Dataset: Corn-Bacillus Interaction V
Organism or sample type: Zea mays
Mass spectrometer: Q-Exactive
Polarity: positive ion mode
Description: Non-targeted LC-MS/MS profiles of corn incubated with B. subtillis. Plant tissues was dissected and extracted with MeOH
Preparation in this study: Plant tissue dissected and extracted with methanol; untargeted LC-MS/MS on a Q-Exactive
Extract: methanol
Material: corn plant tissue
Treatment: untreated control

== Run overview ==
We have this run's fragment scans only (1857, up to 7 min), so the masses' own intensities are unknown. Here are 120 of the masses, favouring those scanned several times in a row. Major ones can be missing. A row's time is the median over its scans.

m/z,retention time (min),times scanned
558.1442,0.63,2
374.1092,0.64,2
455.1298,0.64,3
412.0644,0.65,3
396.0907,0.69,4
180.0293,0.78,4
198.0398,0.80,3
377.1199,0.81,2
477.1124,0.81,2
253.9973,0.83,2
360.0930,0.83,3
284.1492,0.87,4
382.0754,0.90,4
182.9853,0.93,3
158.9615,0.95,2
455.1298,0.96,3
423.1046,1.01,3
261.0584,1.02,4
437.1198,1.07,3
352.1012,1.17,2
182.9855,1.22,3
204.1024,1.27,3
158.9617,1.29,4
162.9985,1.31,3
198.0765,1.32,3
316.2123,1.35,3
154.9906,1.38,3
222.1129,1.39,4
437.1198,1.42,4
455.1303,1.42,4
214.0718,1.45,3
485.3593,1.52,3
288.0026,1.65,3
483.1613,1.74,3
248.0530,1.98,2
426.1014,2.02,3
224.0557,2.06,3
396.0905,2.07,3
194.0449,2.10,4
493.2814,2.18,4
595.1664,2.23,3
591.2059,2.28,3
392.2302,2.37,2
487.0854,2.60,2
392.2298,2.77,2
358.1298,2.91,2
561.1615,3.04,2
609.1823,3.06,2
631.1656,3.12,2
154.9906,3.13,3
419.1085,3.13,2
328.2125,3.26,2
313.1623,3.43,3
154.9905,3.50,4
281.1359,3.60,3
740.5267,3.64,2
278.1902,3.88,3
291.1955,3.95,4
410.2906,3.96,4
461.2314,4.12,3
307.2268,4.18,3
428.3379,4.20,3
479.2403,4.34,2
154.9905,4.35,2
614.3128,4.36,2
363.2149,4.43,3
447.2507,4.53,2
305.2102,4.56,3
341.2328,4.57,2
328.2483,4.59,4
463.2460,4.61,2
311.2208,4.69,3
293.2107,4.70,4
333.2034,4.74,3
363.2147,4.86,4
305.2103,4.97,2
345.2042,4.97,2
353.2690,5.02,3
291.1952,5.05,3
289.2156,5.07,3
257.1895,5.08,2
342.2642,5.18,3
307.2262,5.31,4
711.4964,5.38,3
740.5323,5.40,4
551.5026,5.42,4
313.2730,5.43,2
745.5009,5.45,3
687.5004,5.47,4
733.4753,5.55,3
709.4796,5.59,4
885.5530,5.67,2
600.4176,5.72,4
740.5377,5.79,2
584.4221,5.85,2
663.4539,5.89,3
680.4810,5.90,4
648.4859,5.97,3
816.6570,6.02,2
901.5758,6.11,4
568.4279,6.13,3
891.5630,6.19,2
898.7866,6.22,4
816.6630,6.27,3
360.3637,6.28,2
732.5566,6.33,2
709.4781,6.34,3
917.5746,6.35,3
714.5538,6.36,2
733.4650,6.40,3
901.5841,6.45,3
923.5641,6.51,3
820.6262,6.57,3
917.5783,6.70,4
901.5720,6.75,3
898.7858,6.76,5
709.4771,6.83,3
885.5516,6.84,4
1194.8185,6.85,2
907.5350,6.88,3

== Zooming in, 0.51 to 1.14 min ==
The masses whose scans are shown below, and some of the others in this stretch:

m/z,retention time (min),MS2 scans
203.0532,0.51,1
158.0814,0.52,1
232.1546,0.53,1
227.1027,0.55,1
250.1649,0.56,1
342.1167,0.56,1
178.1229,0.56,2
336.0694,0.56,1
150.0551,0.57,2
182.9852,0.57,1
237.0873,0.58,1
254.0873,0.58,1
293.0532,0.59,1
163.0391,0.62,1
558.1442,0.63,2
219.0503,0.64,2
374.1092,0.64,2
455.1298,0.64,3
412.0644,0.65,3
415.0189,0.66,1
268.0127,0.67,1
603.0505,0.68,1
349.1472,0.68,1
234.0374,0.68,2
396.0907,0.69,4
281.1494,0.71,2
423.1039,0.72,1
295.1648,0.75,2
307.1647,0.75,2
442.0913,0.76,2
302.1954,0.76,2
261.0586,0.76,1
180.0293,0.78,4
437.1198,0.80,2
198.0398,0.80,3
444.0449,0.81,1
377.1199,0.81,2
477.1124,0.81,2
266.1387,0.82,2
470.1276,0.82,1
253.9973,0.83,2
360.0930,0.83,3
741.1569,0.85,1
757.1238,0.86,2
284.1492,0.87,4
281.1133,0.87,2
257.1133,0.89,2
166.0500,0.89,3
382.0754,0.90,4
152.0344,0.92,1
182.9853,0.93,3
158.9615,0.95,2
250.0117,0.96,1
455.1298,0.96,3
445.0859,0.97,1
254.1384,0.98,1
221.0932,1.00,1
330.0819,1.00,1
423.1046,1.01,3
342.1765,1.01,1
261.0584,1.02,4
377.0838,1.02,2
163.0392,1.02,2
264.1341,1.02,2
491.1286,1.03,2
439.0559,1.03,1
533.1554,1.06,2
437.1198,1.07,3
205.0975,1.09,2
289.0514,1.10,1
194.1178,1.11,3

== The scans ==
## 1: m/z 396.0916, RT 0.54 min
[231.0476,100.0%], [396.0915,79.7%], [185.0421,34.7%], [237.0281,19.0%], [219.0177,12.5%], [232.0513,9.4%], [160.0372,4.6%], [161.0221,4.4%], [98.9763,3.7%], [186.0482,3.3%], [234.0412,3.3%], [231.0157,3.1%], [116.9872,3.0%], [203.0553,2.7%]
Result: Likely DIMBOA + O-Hex, COc1ccc2c(c1)OC(OC1OC(CO)C(O)C(O)C1O)C(=O)N2O or a close isomer (C15H19NO10, [M+Na]+). Likely class: Organooxygen compounds.
Fragment ions: 160.0372: C7H7NNaO2+ | 185.0421: C6H10NaO5+ | 231.0476: C7H12NaO7+ | 237.0281: C10H7NO6+• | 396.0915: precursor

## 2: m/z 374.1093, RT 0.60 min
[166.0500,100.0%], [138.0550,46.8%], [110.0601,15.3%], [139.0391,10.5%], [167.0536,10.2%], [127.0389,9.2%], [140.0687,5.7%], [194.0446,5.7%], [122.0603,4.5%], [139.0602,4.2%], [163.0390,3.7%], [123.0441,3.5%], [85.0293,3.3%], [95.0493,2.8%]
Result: Appears at about the same time as scan 1, and the two masses fit one molecule, C15H19NO10, as [M+Na]+ there and [M+H]+ here. Likely DIMBOA + O-Hex, COc1ccc2c(c1)OC(OC1OC(CO)C(O)C(O)C1O)C(=O)N2O or a close isomer (C15H19NO10, [M+H]+).
Fragment ions: 110.0601: C6H8NO+ | 122.0603: C7H8NO+ | 127.0389: C6H7O3+ | 138.0550: C7H8NO2+ | 139.0391: C7H7O3+ | 166.0500: C8H8NO3+ | 194.0446: C9H8NO4+

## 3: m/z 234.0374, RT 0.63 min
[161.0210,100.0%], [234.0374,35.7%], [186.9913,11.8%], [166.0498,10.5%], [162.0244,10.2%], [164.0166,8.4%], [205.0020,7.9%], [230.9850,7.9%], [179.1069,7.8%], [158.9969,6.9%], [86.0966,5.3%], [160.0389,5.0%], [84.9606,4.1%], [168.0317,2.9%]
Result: [M+Na]+ of C9H9NO5; best candidate, uncertain: DIMBOA, COc1ccc2c(c1)OC(O)C(=O)N2O. This ion alone may not settle the call.
Fragment ions: 160.0389: C9H6NO2+ | 161.0210: C7H6NaO3+ | 166.0498: C8H8NO3+ | 234.0374: precursor

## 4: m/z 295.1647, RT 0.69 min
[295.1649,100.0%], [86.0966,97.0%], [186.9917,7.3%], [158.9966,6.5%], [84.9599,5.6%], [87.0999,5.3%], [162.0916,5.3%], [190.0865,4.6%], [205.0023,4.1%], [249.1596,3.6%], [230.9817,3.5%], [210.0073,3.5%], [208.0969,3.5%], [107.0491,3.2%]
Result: Best ion formula, uncertain: C15H23N2O4+. A better scan would help confirm this.
Fragment ions: 86.0966: C5H12N+ | 162.0916: C10H12NO+ | 190.0865: C11H12NO2+ | 295.1649: precursor

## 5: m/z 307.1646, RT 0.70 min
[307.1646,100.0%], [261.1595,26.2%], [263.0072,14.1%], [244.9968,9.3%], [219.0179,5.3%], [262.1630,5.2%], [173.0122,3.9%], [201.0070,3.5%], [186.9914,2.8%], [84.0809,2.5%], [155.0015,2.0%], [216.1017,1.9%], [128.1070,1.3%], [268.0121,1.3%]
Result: Likely calcium adduct ion: CaC10H27N4O4+.

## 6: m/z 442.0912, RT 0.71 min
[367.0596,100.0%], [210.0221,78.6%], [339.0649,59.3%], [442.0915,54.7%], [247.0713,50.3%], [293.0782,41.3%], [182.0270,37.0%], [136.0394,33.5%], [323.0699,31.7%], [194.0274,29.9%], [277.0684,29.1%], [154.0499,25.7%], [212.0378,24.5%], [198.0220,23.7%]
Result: Precursor loses C2H5NO2 to 367.0596. Ranked ion formulas (unconfirmed): C17H20N3O9S+ 0.29.

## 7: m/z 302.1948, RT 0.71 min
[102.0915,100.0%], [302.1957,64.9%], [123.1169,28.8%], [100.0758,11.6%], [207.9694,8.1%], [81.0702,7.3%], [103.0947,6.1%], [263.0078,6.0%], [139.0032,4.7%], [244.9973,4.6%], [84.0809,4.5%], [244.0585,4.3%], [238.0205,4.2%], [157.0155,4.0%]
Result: [M+H]+ of C15H27NO5; best candidate, uncertain: CC1(C)CC(OC(=O)CCC(=O)O)CC(C)(C)N1CCO.
Fragment ions: 81.0702: C6H9+ | 84.0809: C5H10N+ | 100.0758: C5H10NO+ | 102.0915: C5H12NO+ | 123.1169: C9H15+ | 302.1957: precursor
Candidates for C15H27NO5 [M+H]+, with the chance of each: CC1(C)CC(OC(=O)CCC(=O)O)CC(C)(C)N1CCO: 0.62 | CC1(C)CC(O)CC(C)(C)N1CCOC(=O)CCC(=O)O: 0.05 | CCON1C(C)(C)CC(OC(=O)CCC(=O)O)CC1(C)C: 0.04 | CC(O)N1C(C)(C)CC(OC(=O)CCC(=O)O)CC1(C)C: 0.03 | other: 0.26

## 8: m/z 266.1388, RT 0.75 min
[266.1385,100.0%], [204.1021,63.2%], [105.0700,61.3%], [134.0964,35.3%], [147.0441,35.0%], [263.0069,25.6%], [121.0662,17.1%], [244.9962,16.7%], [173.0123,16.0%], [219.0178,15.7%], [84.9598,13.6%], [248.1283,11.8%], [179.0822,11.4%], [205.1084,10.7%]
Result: The ion is C14H20NO4+. A better scan would help confirm this.
Fragment ions: 105.0700: C8H9+ | 134.0964: C9H12N+ | 147.0441: C9H7O2+ | 204.1021: C12H14NO2+ | 248.1283: C14H18NO3+ | 266.1385: precursor

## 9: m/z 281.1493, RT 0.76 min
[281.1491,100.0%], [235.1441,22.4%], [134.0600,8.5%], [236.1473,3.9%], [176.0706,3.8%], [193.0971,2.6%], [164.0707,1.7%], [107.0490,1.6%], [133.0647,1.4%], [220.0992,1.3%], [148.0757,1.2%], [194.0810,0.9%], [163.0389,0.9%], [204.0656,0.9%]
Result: Best ion formula, uncertain: C14H21N2O4+. Likely class: Carboxylic acids and derivatives.
Fragment ions: 107.0490: C7H7O+ | 133.0647: C9H9O+ | 134.0600: C8H8NO+ | 148.0757: C9H10NO+ | 163.0389: C9H7O3+ | 164.0707: C9H10NO2+ | 176.0706: C10H10NO2+ | 193.0971: C10H13N2O2+ | 194.0810: C10H12NO3+ | 235.1441: C13H19N2O2+ | 281.1491: precursor
Candidates for C14H20N2O4 [M+H]+, with the chance of each: CCC(C)C(N=Cc1c(CO)cnc(C)c1O)C(=O)O: 0.17 | Val-Tyr, CC(C)C(N)C(=O)NC(Cc1ccc(O)cc1)C(=O)O: 0.03 | other: 0.80

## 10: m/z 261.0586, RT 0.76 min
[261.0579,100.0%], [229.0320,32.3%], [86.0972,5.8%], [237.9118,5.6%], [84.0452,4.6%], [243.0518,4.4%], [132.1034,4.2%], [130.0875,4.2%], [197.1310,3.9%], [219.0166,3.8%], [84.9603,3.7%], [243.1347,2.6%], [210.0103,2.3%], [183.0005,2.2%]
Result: Precursor loses CH4O to 229.0320. Low-mass fragments fit 84.0452 C4H6NO+.

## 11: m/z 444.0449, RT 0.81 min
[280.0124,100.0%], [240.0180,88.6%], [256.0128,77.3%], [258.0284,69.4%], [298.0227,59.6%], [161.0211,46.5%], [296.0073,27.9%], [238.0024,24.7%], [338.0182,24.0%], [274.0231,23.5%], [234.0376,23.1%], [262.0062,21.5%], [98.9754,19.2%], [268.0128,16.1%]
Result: Likely metal adduct ion.

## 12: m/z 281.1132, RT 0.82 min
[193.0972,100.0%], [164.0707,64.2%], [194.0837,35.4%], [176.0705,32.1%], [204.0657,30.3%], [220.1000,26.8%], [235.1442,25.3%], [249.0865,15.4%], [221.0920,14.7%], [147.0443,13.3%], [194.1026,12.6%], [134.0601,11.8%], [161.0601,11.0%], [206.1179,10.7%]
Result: Best ion formula, uncertain: C13H17N2O5+.
Fragment ions: 134.0601: C8H8NO+ | 147.0443: C9H7O2+ | 161.0601: C10H9O2+ | 164.0707: C9H10NO2+ | 176.0705: C10H10NO2+ | 193.0972: C10H13N2O2+ | 204.0657: C11H10NO3+ | 206.1179: C12H16NO2+ | 221.0920: C11H13N2O3+ | 249.0865: C12H13N2O4+

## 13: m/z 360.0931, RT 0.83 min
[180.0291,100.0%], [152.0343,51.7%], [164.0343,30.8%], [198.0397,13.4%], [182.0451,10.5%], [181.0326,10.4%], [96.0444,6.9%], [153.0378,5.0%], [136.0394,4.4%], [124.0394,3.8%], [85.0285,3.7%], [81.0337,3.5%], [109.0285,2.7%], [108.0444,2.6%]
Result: [M+H]+ of C14H17NO10; a weak lead is TRIBOA-glucoside, O=C1C(OC2OC(CO)C(O)C(O)C2O)Oc2cc(O)ccc2N1O or something close to it.
Fragment ions: 96.0444: C5H6NO+ | 136.0394: C7H6NO2+ | 152.0343: C7H6NO3+ | 164.0343: C8H6NO3+ | 180.0291: C8H6NO4+ | 182.0451: C8H8NO4+ | 198.0397: C8H8NO5+

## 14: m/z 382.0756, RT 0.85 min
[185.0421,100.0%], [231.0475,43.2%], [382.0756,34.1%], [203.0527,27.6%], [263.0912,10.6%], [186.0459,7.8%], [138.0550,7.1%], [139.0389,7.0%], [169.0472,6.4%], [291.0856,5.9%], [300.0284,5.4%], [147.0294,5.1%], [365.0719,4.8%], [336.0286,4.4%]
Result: Elutes with scan 13, and together they fit one molecule, C14H17NO10, as [M+H]+ there and [M+Na]+ here. So this ion is probably C14H17NNaO10+.
Fragment ions: 138.0550: C7H8NO2+ | 139.0389: C7H7O3+ | 147.0294: C5H7O5+ | 169.0472: C6H10NaO4+ | 185.0421: C6H10NaO5+ | 203.0527: C6H12NaO6+ | 231.0475: C7H12NaO7+ | 291.0856: C13H16NaO6+ | 382.0756: precursor

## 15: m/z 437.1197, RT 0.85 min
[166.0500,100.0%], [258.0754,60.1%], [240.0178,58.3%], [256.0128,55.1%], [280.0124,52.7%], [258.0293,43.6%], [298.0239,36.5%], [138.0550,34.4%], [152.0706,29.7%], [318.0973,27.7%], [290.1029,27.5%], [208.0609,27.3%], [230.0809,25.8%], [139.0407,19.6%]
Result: Unknown.

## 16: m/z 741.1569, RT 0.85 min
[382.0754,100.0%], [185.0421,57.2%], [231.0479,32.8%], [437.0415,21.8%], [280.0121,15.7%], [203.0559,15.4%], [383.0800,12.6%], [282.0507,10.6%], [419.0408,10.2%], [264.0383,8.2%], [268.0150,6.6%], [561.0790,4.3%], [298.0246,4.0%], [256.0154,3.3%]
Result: Elutes with scan 13, and the two masses fit one molecule, C14H17NO10, as [M+H]+ there and [2M+Na]+ here. That would make the ion C28H34N2NaO20+.
Fragment ions: 185.0421: C6H10NaO5+ | 203.0559: C8H11O6+ | 231.0479: C7H12NaO7+ | 282.0507: C14H11NaO5+•

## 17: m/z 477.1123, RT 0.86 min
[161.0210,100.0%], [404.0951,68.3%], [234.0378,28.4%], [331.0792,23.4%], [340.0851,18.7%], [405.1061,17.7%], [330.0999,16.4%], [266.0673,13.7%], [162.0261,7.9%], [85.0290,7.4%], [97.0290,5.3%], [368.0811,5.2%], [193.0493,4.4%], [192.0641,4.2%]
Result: Low-mass fragments fit 97.0290 C5H5O2+, 85.0290 C4H5O2+.

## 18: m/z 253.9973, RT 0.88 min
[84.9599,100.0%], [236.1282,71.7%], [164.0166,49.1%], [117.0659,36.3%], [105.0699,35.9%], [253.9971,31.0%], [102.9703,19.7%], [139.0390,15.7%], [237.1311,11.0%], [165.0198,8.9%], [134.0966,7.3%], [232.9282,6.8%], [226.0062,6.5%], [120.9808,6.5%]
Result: Likely metal adduct ion. A better scan would help confirm this.

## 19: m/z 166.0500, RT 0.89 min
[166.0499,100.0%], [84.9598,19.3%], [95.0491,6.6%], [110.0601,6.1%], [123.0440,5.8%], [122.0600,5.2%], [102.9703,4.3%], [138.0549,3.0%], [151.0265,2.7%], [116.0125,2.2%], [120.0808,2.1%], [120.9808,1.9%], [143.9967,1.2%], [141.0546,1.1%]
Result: The ion is C8H8NO3+. Possibly formed in the source.
Fragment ions: 95.0491: C6H7O+ | 110.0601: C6H8NO+ | 122.0600: C7H8NO+ | 123.0440: C7H7O2+ | 138.0549: C7H8NO2+ | 151.0265: C7H5NO3+• | 166.0499: precursor

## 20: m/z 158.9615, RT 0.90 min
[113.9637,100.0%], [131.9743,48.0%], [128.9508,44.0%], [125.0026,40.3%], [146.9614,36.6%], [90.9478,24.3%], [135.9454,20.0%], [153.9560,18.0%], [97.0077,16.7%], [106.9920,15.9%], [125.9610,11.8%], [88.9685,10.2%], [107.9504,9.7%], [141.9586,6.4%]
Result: Likely salt cluster ion.

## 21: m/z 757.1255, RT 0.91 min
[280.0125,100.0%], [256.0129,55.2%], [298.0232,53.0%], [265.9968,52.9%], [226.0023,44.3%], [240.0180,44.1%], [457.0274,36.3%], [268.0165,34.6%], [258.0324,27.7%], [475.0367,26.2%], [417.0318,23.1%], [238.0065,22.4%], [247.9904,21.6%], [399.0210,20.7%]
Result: Ranked ion formulas (unconfirmed): C29H34NaO20S+ 0.11.

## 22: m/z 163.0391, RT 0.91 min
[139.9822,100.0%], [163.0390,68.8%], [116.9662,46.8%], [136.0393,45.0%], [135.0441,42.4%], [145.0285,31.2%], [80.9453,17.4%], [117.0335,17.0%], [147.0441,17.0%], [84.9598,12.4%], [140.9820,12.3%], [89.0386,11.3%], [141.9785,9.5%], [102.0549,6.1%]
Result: Best ion formula, uncertain: C9H7O3+. Some main peaks are unassigned, so the spectrum may be mixed.

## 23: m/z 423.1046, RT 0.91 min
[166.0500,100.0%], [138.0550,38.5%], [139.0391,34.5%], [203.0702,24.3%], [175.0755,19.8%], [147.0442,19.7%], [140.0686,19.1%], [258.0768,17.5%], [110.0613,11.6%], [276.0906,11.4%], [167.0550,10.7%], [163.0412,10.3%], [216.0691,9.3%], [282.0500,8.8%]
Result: [2M+H]+ of C9H9NO5; best candidate, uncertain: DIMBOA, COc1ccc2c(c1)OC(O)C(=O)N2O. This ion alone may not settle the call.
Fragment ions: 138.0550: C7H8NO2+ | 139.0391: C7H7O3+ | 147.0442: C9H7O2+ | 166.0500: C8H8NO3+ | 175.0755: C11H11O2+ | 203.0702: C12H11O3+ | 258.0768: C14H12NO4+ | 276.0906: C17H12N2O2+•

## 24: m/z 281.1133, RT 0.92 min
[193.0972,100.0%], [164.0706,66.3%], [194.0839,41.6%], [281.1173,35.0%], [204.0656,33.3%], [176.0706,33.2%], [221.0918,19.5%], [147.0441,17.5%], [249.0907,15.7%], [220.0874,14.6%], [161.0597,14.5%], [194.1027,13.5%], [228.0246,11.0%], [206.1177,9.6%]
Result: Best ion formula, uncertain: C13H17N2O5+.
Fragment ions: 147.0441: C9H7O2+ | 161.0597: C10H9O2+ | 164.0706: C9H10NO2+ | 176.0706: C10H10NO2+ | 193.0972: C10H13N2O2+ | 204.0656: C11H10NO3+ | 206.1177: C12H16NO2+ | 221.0918: C11H13N2O3+

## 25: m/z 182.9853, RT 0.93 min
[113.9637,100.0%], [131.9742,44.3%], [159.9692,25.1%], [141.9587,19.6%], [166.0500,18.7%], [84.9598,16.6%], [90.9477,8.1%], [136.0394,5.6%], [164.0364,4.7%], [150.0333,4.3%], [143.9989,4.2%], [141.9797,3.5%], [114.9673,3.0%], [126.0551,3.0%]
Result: Likely inorganic or metal-containing ion.

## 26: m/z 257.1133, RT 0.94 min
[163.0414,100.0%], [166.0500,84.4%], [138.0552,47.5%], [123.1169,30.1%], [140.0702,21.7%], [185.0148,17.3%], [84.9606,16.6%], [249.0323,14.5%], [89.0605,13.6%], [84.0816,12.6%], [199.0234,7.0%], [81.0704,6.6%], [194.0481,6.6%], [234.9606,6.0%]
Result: Best ion formula, uncertain: C11H17N2O5+. A better scan would help confirm this.
Fragment ions: 81.0704: C6H9+ | 84.0816: C5H10N+ | 89.0605: C4H9O2+ | 123.1169: C9H15+ | 138.0552: C7H8NO2+ | 140.0702: C7H10NO2+ | 166.0500: C8H8NO3+

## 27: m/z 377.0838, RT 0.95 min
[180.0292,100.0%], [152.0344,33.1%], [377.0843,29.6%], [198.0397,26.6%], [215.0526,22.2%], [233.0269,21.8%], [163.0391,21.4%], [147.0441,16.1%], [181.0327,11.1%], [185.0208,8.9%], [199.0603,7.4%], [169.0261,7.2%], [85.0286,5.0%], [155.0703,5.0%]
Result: Best ion formula, uncertain: C16H18NaO9+. Some main peaks are unassigned, so the spectrum may be mixed.

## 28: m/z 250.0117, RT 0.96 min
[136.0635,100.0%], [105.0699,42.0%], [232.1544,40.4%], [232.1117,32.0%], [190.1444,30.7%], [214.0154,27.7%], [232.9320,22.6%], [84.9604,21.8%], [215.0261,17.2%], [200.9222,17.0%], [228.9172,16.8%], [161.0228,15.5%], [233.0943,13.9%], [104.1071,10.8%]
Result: The ion is C9H9KNO5+. This ion alone may not settle the call. Some main peaks are unassigned, so the spectrum may be mixed.

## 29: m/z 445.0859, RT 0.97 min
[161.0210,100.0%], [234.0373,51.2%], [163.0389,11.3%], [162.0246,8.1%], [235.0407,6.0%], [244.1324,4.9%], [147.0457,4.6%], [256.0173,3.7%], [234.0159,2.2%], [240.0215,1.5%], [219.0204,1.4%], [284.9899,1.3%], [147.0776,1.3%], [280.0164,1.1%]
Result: Appears at about the same time as scan 23, and together they fit one molecule, C9H9NO5, as [2M+H]+ there and [2M+Na]+ here. That would make the ion C18H18N2NaO10+.
Fragment ions: 161.0210: C7H6NaO3+ | 163.0389: C9H7O3+ | 234.0373: C9H9NNaO5+ | 244.1324: C15H18NO2+

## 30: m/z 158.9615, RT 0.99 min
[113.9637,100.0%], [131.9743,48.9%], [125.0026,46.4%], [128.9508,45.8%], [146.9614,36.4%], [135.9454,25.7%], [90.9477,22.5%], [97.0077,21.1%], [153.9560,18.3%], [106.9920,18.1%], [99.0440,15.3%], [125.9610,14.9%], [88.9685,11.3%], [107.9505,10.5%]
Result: Likely salt cluster ion.

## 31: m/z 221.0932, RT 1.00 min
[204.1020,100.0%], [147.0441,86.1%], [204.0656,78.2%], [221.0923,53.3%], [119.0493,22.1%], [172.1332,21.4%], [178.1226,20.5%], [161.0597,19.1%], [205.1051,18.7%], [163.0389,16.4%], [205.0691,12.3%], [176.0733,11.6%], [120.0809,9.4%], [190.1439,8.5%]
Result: Best ion formula, uncertain: C11H13N2O3+.
Fragment ions: 119.0493: C8H7O+ | 120.0809: C8H10N+ | 147.0441: C9H7O2+ | 161.0597: C10H9O2+ | 163.0389: C9H7O3+ | 204.0656: C11H10NO3+ | 221.0923: precursor
Candidates for C11H12N2O3 [M+H]+, with the chance of each: 5-hydroxy-l-tryptophan, NC(Cc1c[nH]c2ccc(O)cc12)C(=O)O: 0.21 | other: 0.79

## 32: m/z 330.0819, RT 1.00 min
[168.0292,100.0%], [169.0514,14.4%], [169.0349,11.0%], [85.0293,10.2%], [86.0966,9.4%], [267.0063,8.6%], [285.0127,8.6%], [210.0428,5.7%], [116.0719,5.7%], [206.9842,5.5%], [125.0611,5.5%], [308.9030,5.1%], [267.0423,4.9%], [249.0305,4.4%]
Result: Best ion formula, uncertain: C13H16NO9+.
Fragment ions: 85.0293: C4H5O2+ | 86.0966: C5H12N+ | 168.0292: C7H6NO4+ | 169.0514: C11H7NO+•

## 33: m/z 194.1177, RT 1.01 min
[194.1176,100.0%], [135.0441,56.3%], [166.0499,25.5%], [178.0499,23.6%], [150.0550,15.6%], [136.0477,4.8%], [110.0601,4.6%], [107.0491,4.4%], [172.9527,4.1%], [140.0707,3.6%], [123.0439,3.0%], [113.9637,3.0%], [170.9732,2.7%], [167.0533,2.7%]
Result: Ion C11H16NO2+, likely [M+H]+ of C11H15NO2; structure open.
Fragment ions: 107.0491: C7H7O+ | 110.0601: C6H8NO+ | 123.0439: C7H7O2+ | 135.0441: C8H7O2+ | 140.0707: C7H10NO2+ | 150.0550: C8H8NO2+ | 194.1176: precursor

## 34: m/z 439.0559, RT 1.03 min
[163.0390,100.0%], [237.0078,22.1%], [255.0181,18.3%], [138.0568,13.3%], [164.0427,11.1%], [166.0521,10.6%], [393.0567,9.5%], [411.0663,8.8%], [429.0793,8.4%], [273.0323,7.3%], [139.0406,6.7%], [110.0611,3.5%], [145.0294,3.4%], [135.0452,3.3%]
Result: Likely calcium adduct ion: CaC17H19O11+.

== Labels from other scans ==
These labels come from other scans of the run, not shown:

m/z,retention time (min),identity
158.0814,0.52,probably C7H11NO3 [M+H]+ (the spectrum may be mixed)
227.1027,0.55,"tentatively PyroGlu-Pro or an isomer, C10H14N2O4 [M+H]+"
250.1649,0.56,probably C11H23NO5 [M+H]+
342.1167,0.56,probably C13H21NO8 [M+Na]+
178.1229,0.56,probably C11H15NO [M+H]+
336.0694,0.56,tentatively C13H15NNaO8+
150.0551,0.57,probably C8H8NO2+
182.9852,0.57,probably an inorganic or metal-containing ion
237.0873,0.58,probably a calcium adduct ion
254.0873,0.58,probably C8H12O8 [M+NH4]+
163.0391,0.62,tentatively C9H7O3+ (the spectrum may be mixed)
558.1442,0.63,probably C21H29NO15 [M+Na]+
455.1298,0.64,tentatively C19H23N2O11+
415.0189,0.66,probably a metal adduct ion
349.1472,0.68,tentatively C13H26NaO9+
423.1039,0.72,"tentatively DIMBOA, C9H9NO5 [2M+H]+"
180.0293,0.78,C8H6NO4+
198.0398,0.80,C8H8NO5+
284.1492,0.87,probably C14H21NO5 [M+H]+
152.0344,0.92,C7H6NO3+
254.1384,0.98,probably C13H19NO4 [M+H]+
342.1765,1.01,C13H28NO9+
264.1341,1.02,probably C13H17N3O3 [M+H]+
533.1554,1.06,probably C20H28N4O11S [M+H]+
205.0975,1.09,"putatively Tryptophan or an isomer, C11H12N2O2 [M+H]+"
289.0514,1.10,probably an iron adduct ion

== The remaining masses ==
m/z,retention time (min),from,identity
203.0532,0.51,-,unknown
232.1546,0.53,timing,probably [M+H-H2O]+ of the molecule that gives 250.1649 (C11H23NO5)
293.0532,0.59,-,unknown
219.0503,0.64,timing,probably [M+H-H2O]+ of the molecule that gives 254.0873 (C8H12O8)
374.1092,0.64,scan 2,"likely DIMBOA + O-Hex or an isomer, C15H19NO10 [M+H]+"
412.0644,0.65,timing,probably [M+K]+ of the molecule that gives 374.1092 (likely DIMBOA + O-Hex or an isomer)
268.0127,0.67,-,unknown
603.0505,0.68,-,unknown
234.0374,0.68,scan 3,"tentatively DIMBOA, C9H9NO5 [M+Na]+"
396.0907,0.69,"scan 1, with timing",probably [M+Na]+ of the molecule that gives 374.1092 (likely DIMBOA + O-Hex or an isomer)
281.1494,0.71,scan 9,tentatively C14H21N2O4+
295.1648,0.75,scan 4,tentatively C15H23N2O4+
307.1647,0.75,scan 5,probably a calcium adduct ion
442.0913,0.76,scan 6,unknown
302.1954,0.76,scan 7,"tentatively CC1(C)CC(OC(=O)CCC(=O)O)CC(C)(C)N1CCO, C15H27NO5 [M+H]+, usually a lab contaminant"
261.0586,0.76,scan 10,unknown
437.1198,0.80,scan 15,unknown
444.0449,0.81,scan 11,probably a metal adduct ion
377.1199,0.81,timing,probably [M+NH4]+ of the molecule that gives 360.0930 (tentatively TRIBOA-glucoside or an isomer)
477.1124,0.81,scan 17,unknown
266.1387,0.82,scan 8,probably C14H20NO4+
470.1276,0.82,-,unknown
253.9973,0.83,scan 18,probably a metal adduct ion
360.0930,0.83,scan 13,"tentatively TRIBOA-glucoside or an isomer, C14H17NO10 [M+H]+"
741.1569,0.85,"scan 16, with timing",probably [2M+Na]+ of the molecule that gives 360.0930 (tentatively TRIBOA-glucoside or an isomer)
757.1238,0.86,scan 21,unknown
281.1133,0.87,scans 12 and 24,tentatively C13H17N2O5+
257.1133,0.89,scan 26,tentatively C11H17N2O5+
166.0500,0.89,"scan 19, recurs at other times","probably C8H8NO3+ (perhaps background, or a peak's tail)"
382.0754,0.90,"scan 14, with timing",probably [M+Na]+ of the molecule that gives 360.0930 (tentatively TRIBOA-glucoside or an isomer)
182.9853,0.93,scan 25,probably an inorganic or metal-containing ion
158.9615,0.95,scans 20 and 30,probably a salt cluster ion
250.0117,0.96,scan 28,probably C9H9KNO5+ (the spectrum may be mixed)
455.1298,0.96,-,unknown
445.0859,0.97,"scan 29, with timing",probably [2M+Na]+ of the molecule that gives 423.1046 (tentatively DIMBOA)
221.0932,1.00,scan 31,tentatively C11H13N2O3+
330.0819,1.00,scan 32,tentatively C13H16NO9+
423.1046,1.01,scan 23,"tentatively DIMBOA, C9H9NO5 [2M+H]+"
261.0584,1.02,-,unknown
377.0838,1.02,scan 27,tentatively C16H18NaO9+ (the spectrum may be mixed)
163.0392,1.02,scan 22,tentatively C9H7O3+ (the spectrum may be mixed)
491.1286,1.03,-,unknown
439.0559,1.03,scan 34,probably a calcium adduct ion
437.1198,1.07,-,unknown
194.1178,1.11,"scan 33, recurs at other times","probably C11H15NO2 [M+H]+ (perhaps background, or a peak's tail)"

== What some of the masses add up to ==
- At 0.56 min, 2 masses probably come from one molecule, C11H23NO5: 250.1649 [M+H]+ and 232.1546 [M+H-H2O]+.
- At 0.58 min, 2 masses probably come from one molecule, C8H12O8: 254.0873 [M+NH4]+ and 219.0503 [M+H-H2O]+.
- At 0.64 min, 3 masses probably come from one molecule, likely DIMBOA + O-Hex or an isomer (C15H19NO10): 374.1092 [M+H]+, 396.0907 [M+Na]+ and 412.0644 [M+K]+.
- At 0.83 min, 4 masses probably come from one molecule, tentatively TRIBOA-glucoside or an isomer (C14H17NO10): 360.0930 [M+H]+, 382.0754 [M+Na]+, 377.1199 [M+NH4]+ and 741.1569 [2M+Na]+.
- At 1.01 min, 2 masses probably come from one molecule, tentatively DIMBOA (C9H9NO5): 423.1046 [2M+H]+ and 445.0859 [2M+Na]+.